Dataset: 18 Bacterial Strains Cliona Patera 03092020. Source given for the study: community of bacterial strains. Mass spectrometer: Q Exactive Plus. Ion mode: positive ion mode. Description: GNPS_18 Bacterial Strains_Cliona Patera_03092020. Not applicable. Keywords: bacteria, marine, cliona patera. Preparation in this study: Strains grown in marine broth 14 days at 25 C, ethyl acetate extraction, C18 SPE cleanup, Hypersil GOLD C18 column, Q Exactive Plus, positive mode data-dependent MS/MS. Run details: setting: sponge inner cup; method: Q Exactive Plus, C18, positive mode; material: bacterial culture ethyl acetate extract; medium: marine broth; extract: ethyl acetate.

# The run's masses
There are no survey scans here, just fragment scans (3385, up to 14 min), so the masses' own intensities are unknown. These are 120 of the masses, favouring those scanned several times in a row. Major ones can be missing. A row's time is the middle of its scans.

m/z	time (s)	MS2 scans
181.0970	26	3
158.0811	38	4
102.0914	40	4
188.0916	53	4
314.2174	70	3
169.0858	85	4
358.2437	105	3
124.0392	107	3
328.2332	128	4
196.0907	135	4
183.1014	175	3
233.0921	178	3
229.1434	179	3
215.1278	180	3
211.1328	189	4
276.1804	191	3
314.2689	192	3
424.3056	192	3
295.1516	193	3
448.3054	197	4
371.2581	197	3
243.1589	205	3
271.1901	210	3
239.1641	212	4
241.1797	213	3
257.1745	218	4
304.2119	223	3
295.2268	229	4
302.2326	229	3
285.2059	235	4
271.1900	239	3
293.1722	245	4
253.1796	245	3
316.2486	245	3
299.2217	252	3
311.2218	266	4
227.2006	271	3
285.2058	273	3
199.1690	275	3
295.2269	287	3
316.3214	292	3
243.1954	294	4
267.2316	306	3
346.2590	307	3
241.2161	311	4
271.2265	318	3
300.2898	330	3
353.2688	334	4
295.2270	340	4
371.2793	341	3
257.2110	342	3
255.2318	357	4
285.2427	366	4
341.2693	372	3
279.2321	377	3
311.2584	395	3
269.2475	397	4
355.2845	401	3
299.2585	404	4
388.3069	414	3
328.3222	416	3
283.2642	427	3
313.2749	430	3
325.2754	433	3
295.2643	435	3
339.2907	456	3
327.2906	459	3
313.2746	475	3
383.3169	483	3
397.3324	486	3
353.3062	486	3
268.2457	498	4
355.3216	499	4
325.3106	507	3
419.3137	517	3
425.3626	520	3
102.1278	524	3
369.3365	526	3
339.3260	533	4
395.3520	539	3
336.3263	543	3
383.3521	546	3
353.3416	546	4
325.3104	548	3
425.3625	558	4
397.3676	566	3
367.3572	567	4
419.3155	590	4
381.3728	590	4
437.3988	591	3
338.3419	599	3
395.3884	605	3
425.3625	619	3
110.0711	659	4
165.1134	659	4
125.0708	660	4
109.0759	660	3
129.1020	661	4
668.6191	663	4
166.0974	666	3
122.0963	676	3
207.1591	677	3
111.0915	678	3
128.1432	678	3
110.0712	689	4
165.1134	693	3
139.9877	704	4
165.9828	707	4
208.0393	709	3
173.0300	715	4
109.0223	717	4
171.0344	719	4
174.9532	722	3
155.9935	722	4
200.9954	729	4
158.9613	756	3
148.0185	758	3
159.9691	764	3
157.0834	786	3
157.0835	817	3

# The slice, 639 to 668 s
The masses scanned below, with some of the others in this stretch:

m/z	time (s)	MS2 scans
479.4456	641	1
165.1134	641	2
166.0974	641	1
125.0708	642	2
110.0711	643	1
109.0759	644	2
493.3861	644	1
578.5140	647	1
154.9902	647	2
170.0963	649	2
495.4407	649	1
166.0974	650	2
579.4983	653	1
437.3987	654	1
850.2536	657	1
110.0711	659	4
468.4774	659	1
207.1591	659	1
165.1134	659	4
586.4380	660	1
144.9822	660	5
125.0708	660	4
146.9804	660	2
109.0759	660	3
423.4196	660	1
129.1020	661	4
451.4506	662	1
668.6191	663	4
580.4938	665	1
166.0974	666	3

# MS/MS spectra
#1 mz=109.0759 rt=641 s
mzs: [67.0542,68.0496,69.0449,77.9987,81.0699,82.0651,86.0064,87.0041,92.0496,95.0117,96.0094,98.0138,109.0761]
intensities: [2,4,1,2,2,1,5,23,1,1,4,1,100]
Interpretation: Ion C6H9N2+, likely [M+H]+ of C6H8N2; structure open.

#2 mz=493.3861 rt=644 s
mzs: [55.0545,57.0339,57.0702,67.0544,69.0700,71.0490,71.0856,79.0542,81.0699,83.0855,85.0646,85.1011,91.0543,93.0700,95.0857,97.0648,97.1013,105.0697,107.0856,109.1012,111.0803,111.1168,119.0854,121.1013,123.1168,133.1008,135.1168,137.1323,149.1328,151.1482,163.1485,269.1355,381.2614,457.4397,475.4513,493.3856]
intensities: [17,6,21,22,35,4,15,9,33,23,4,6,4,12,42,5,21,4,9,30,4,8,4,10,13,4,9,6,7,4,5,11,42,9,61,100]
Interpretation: Small ions: 163.1485 C12H19+, 151.1482 C11H19+, 149.1328 C11H17+, 137.1323 C10H17+, 135.1168 C10H15+, 133.1008 C10H13+, 123.1168 C9H15+, 119.0854 C9H11+, 111.1168 C8H15+, 109.1012 C8H13+, 107.0856 C8H11+, 105.0697 C8H9+, 97.1013 C7H13+, 95.0857 C7H11+, 93.0700 C7H9+, 91.0543 C7H7+, 85.1011 C6H13+, 83.0855 C6H11+, 81.0699 C6H9+, 79.0542 C6H7+, 71.0856 C5H11+, 69.0700 C5H9+, 67.0544 C5H7+, 57.0702 C4H9+, 57.0339 C3H5O+, 55.0545 C4H7+. No confident formula. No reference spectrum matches.

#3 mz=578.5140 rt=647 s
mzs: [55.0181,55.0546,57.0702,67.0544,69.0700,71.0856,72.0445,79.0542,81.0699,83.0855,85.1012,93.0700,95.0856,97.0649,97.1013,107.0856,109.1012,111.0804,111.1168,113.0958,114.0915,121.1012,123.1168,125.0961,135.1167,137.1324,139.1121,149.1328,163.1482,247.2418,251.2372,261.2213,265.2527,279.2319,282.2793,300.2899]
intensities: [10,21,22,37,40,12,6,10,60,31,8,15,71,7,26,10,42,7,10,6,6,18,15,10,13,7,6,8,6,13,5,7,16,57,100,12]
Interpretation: Best ion formula, uncertain: C36H68NO4+. Estimated probability 0.81.
Peak formulas, by exact mass: 55.0181 C3H3O+; 55.0546 C4H7+; 57.0702 C4H9+; 67.0544 C5H7+; 69.0700 C5H9+; 71.0856 C5H11+; 72.0445 C3H6NO+; 79.0542 C6H7+; 81.0699 C6H9+; 83.0855 C6H11+; 85.1012 C6H13+; 93.0700 C7H9+; 95.0856 C7H11+; 97.0649 C6H9O+; 97.1013 C7H13+; 107.0856 C8H11+; 109.1012 C8H13+; 111.0804 C7H11O+; 111.1168 C8H15+; 113.0958 C7H13O+; 114.0915 C6H12NO+; 123.1168 C9H15+; 125.0961 C8H13O+; 135.1167 C10H15+; 137.1324 C10H17+; 139.1121 C9H15O+; 149.1328 C11H17+; 163.1482 C12H19+; 247.2418 C18H31+; 251.2372 C17H31O+; 261.2213 C18H29O+; 265.2527 C18H33O+; 279.2319 C18H31O2+; 282.2793 C18H36NO+; 300.2899 C18H38NO2+

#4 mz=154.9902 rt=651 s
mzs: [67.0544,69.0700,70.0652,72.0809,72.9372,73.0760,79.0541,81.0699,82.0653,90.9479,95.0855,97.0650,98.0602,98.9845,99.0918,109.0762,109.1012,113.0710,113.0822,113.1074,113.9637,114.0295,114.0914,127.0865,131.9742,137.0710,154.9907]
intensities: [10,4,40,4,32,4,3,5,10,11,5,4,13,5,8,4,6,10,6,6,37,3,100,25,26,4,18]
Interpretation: Likely iron adduct ion: FeC4H7N2O+. A better scan would help confirm this. Estimated probability 0.93.

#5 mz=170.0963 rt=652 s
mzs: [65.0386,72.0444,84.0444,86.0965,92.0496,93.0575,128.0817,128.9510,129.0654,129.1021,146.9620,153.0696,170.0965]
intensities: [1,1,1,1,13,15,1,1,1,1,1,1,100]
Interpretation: The ion is C12H12N+. Estimated probability 1.00. Class: Benzene and substituted derivatives.
Peak formulas, by exact mass: 92.0496 C6H6N+ (C6H6 lost); 93.0575 C6H7N+•; 153.0696 C12H9+ (NH3 lost); 170.0965 C12H12N+ (precursor)

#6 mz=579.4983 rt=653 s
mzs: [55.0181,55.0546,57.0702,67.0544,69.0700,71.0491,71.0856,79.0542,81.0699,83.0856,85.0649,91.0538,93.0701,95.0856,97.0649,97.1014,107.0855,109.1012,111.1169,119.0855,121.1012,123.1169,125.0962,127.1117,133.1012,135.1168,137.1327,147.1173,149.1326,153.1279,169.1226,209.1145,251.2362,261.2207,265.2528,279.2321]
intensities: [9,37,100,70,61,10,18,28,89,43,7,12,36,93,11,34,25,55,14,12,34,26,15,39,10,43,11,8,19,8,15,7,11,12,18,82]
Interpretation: The ion is C36H67O5+. Estimated probability 0.96.
Peak formulas, by exact mass: 55.0181 C3H3O+; 55.0546 C4H7+; 57.0702 C4H9+; 67.0544 C5H7+; 69.0700 C5H9+; 71.0491 C4H7O+; 71.0856 C5H11+; 79.0542 C6H7+; 81.0699 C6H9+; 83.0856 C6H11+; 85.0649 C5H9O+; 91.0538 C7H7+; 93.0701 C7H9+; 95.0856 C7H11+; 97.0649 C6H9O+; 97.1014 C7H13+; 107.0855 C8H11+; 109.1012 C8H13+; 111.1169 C8H15+; 119.0855 C9H11+; 123.1169 C9H15+; 125.0962 C8H13O+; 127.1117 C8H15O+; 133.1012 C10H13+; 135.1168 C10H15+; 137.1327 C10H17+; 147.1173 C11H15+; 149.1326 C11H17+; 153.1279 C10H17O+; 169.1226 C10H17O2+; 251.2362 C17H31O+; 261.2207 C18H29O+; 265.2528 C18H33O+; 279.2321 C18H31O2+

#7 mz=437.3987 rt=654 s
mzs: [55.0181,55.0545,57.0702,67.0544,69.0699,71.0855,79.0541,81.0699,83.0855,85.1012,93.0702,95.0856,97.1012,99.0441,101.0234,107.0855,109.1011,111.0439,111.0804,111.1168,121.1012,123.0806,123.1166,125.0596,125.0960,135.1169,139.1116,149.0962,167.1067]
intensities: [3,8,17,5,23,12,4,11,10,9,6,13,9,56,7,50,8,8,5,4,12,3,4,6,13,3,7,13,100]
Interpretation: The ion is C28H53O3+. Estimated probability 0.97. Class: Fatty Acyls.
Peak formulas, by exact mass: 55.0545 C4H7+; 57.0702 C4H9+; 67.0544 C5H7+; 69.0699 C5H9+; 71.0855 C5H11+; 81.0699 C6H9+; 83.0855 C6H11+; 85.1012 C6H13+; 93.0702 C7H9+; 95.0856 C7H11+; 97.1012 C7H13+; 99.0441 C5H7O2+; 101.0234 C4H5O3+; 107.0855 C8H11+; 109.1011 C8H13+; 111.0439 C6H7O2+; 111.0804 C7H11O+; 111.1168 C8H15+; 125.0596 C7H9O2+; 125.0960 C8H13O+; 139.1116 C9H15O+; 149.0962 C10H13O+; 167.1067 C10H15O2+

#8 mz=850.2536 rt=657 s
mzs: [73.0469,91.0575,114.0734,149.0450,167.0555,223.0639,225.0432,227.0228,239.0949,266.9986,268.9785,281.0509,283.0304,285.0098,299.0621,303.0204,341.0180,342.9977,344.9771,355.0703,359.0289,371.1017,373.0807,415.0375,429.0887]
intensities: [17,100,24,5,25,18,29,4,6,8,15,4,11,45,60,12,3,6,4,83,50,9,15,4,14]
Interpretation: Likely siloxane background ion. Estimated probability 0.95.

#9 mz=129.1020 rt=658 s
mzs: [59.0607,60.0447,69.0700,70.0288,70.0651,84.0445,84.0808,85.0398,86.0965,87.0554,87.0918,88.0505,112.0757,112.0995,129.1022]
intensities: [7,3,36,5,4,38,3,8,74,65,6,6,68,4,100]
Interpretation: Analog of C3 1 N-Acyl Cadaverine (C=CC(=O)NCCCCCN); mass difference -28.0313, -C2H4. 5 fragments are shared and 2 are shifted. Likely C6H12N2O, observed as [M+H]+. The formula is firmer than the structure.
Peak formulas, by exact mass: 69.0700 C5H9+ (CH4N2O lost); 70.0651 C4H8N+ (C2H5NO lost); 84.0445 C4H6NO+ (C2H7N lost); 84.0808 C5H10N+ (CH3NO lost); 86.0965 C5H12N+ (HNCO lost); 112.0757 C6H10NO+ (NH3 lost); 129.1022 C6H13N2O+ (precursor)

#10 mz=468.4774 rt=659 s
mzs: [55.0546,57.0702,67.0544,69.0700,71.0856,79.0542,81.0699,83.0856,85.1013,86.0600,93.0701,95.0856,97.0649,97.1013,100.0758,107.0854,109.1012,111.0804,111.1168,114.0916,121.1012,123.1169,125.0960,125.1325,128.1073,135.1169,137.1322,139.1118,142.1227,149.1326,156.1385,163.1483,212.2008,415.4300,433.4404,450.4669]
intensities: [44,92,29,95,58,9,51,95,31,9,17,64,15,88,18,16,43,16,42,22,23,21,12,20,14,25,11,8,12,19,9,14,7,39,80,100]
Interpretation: Ion C30H62NO2+, likely [M+H]+ of C30H61NO2; structure open. Estimated probability 0.84. Class: Fatty Acyls.
Peak formulas, by exact mass: 55.0546 C4H7+; 57.0702 C4H9+; 67.0544 C5H7+; 69.0700 C5H9+; 71.0856 C5H11+; 79.0542 C6H7+; 81.0699 C6H9+; 83.0856 C6H11+; 85.1013 C6H13+; 86.0600 C4H8NO+; 93.0701 C7H9+; 95.0856 C7H11+; 97.0649 C6H9O+; 97.1013 C7H13+; 100.0758 C5H10NO+; 107.0854 C8H11+; 109.1012 C8H13+; 111.0804 C7H11O+; 111.1168 C8H15+; 114.0916 C6H12NO+; 123.1169 C9H15+; 125.0960 C8H13O+; 125.1325 C9H17+; 128.1073 C7H14NO+; 135.1169 C10H15+; 137.1322 C10H17+; 139.1118 C9H15O+; 142.1227 C8H16NO+; 149.1326 C11H17+; 156.1385 C9H18NO+; 163.1483 C12H19+; 212.2008 C13H26NO+; 415.4300 C30H55+ (2 H2O + NH3 lost); 433.4404 C30H57O+ (H2O + NH3 lost); 450.4669 C30H60NO+ (H2O lost)

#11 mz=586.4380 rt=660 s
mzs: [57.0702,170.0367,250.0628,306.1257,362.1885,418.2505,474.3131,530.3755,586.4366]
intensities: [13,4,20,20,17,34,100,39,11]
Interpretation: Ion C36H61NO3P+, likely [M+H]+ of C36H60NO3P; structure open. Estimated probability 0.81. Class: Benzene and substituted derivatives.
Candidates for C36H60NO3P [M+H]+, with the chance of each: CCCCN(CCCC)P(=O)(Oc1ccc(C(C)(C)C)cc1C(C)(C)C)Oc1ccc(C(C)(C)C)cc1C(C)(C)C (in silico) (11%); CC(C)(C)c1cc(C(C)(C)C)c(OP(N)(=O)Oc2c(C(C)(C)C)cc(C(C)(C)C)cc2C(C)(C)C)c(C(C)(C)C)c1 (in silico) (3%); none of these (86%)
Peak formulas, by exact mass: 57.0702 C4H9+; 250.0628 C12H13NO3P+; 306.1257 C16H21NO3P+; 362.1885 C20H29NO3P+; 418.2505 C24H37NO3P+; 474.3131 C28H45NO3P+; 530.3755 C32H53NO3P+ (C4H8 lost); 586.4366 C36H61NO3P+ (precursor)

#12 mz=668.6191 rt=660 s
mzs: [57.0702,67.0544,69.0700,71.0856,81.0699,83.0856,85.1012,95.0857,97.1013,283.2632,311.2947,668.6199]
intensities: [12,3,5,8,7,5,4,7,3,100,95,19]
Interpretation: Best ion formula, uncertain: C41H82NO5+.
Peak formulas, by exact mass: 57.0702 C4H9+; 69.0700 C5H9+; 71.0856 C5H11+; 81.0699 C6H9+; 83.0856 C6H11+; 85.1012 C6H13+; 95.0857 C7H11+; 283.2632 C18H35O2+; 311.2947 C20H39O2+; 668.6199 C41H82NO5+ (precursor)

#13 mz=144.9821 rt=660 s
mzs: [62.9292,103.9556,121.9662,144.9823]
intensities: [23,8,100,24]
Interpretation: Likely inorganic or metal-containing ion. Estimated probability 0.80.

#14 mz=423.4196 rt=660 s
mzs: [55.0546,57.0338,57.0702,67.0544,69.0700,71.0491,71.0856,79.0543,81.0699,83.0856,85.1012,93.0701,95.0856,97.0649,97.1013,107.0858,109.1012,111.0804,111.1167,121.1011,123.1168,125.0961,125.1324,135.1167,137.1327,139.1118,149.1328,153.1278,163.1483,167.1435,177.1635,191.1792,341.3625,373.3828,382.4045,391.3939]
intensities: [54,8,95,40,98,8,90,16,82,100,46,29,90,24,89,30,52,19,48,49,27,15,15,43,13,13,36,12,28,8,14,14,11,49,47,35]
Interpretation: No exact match. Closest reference: FA 22:1 ([M+H]+ 339.3258), shifted by +84.0939 (+C6H12). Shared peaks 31, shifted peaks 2. So [M+H]+ of C28H54O2. Probably C6H12 more (longer chain); the site is not known. The link is tentative.
Peak formulas, by exact mass: 55.0546 C4H7+; 57.0338 C3H5O+; 57.0702 C4H9+; 67.0544 C5H7+; 69.0700 C5H9+; 71.0491 C4H7O+; 71.0856 C5H11+; 79.0543 C6H7+; 81.0699 C6H9+; 83.0856 C6H11+; 85.1012 C6H13+; 93.0701 C7H9+; 95.0856 C7H11+; 97.0649 C6H9O+; 97.1013 C7H13+; 107.0858 C8H11+; 109.1012 C8H13+; 111.0804 C7H11O+; 111.1167 C8H15+; 123.1168 C9H15+; 125.0961 C8H13O+; 125.1324 C9H17+; 135.1167 C10H15+; 137.1327 C10H17+; 139.1118 C9H15O+; 149.1328 C11H17+; 163.1483 C12H19+; 167.1435 C11H19O+; 177.1635 C13H21+; 191.1792 C14H23+

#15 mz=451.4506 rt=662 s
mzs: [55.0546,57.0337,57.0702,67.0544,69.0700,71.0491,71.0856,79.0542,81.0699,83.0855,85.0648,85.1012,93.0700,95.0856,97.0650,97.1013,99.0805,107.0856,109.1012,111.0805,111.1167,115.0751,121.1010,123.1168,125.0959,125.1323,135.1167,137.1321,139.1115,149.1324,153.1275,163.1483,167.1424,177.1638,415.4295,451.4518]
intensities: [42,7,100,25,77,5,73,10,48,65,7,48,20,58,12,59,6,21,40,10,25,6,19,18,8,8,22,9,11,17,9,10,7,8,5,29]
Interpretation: Elutes with scan 10, and together they fit one molecule, C30H61NO2, as [M+H]+ there and [M+H-NH3]+ here. So this ion is probably C30H59O2+.
Candidates for C30H60O3 [M+H-H2O]+, with the chance of each: 23-hydroxytriacontanoic acid, CCCCCCCC(O)CCCCCCCCCCCCCCCCCCCCCC(=O)O (7%); none of these (93%)
Peak formulas, by exact mass: 55.0546 C4H7+; 57.0337 C3H5O+; 57.0702 C4H9+; 67.0544 C5H7+; 69.0700 C5H9+; 71.0491 C4H7O+; 71.0856 C5H11+; 79.0542 C6H7+; 81.0699 C6H9+; 83.0855 C6H11+; 85.0648 C5H9O+; 85.1012 C6H13+; 93.0700 C7H9+; 95.0856 C7H11+; 97.0650 C6H9O+; 97.1013 C7H13+; 99.0805 C6H11O+; 107.0856 C8H11+; 109.1012 C8H13+; 111.0805 C7H11O+; 111.1167 C8H15+; 115.0751 C6H11O2+; 123.1168 C9H15+; 125.0959 C8H13O+; 125.1323 C9H17+; 135.1167 C10H15+; 137.1321 C10H17+; 139.1115 C9H15O+; 149.1324 C11H17+; 153.1275 C10H17O+; 163.1483 C12H19+; 167.1424 C11H19O+; 177.1638 C13H21+; 415.4295 C30H55+ (2 H2O lost); 451.4518 C30H59O2+ (precursor)

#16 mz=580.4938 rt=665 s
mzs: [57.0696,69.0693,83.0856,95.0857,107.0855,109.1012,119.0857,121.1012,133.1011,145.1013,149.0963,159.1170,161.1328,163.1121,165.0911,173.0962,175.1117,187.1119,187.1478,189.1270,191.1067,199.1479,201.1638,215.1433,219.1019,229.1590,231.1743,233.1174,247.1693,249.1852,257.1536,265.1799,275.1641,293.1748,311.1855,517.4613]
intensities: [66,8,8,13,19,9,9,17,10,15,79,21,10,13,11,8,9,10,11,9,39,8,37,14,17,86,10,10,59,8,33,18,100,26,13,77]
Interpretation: Ion C35H66NO5+, likely [M+NH4]+ of C35H62O5; structure open. Estimated probability 0.97.
Peak formulas, by exact mass: 57.0696 C4H9+; 69.0693 C5H9+; 83.0856 C6H11+; 95.0857 C7H11+; 107.0855 C8H11+; 109.1012 C8H13+; 119.0857 C9H11+; 133.1011 C10H13+; 145.1013 C11H13+; 149.0963 C10H13O+; 159.1170 C12H15+; 161.1328 C12H17+; 163.1121 C11H15O+; 165.0911 C10H13O2+; 173.0962 C12H13O+; 175.1117 C12H15O+; 187.1119 C13H15O+; 187.1478 C14H19+; 189.1270 C13H17O+; 191.1067 C12H15O2+; 199.1479 C15H19+; 201.1638 C15H21+; 215.1433 C15H19O+; 219.1019 C13H15O3+; 229.1590 C16H21O+; 231.1743 C16H23O+; 233.1174 C14H17O3+; 247.1693 C16H23O2+; 249.1852 C16H25O2+; 257.1536 C17H21O2+; 265.1799 C16H25O3+; 275.1641 C17H23O3+; 293.1748 C17H25O4+; 311.1855 C17H27O5+; 517.4613 C34H61O3+ (CH5NO2 lost)

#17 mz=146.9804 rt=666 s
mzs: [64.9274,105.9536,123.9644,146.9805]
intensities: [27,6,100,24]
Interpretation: Likely magnesium adduct ion: MgC2H4N2O2Cl+. Estimated probability 0.69.

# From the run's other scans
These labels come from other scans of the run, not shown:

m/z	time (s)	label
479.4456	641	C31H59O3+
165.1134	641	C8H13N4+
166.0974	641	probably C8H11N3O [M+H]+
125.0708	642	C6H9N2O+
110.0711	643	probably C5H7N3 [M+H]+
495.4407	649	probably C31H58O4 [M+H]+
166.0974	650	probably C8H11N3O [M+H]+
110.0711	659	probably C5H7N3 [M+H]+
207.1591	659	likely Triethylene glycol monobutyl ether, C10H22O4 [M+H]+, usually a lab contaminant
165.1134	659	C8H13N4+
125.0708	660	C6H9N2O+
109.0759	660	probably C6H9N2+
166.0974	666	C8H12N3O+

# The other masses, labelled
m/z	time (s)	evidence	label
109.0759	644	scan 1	probably C6H8N2 [M+H]+
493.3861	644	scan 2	unknown
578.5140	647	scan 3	tentatively C36H68NO4+
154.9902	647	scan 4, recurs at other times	probably an iron adduct ion (perhaps background, or a peak's tail)
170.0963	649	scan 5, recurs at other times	C12H12N+ (perhaps background, or a peak's tail)
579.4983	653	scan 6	C36H67O5+
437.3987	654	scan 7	C28H53O3+
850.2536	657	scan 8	probably a siloxane background ion
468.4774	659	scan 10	probably C30H61NO2 [M+H]+
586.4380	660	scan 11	probably C36H60NO3P [M+H]+
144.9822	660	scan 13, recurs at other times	probably an inorganic or metal-containing ion (perhaps background, or a peak's tail)
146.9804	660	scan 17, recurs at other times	probably a magnesium adduct ion (perhaps background, or a peak's tail)
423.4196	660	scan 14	probably C28H54O2 [M+H]+
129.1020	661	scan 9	probably C6H12N2O [M+H]+
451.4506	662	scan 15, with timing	probably [M+H-NH3]+ of the molecule that gives 468.4774 (C30H61NO2)
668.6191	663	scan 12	tentatively C41H82NO5+
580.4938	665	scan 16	probably C35H62O5 [M+NH4]+

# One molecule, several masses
- At 659 s, 2 masses probably come from one molecule, C30H61NO2: 468.4774 [M+H]+ and 451.4506 [M+H-NH3]+.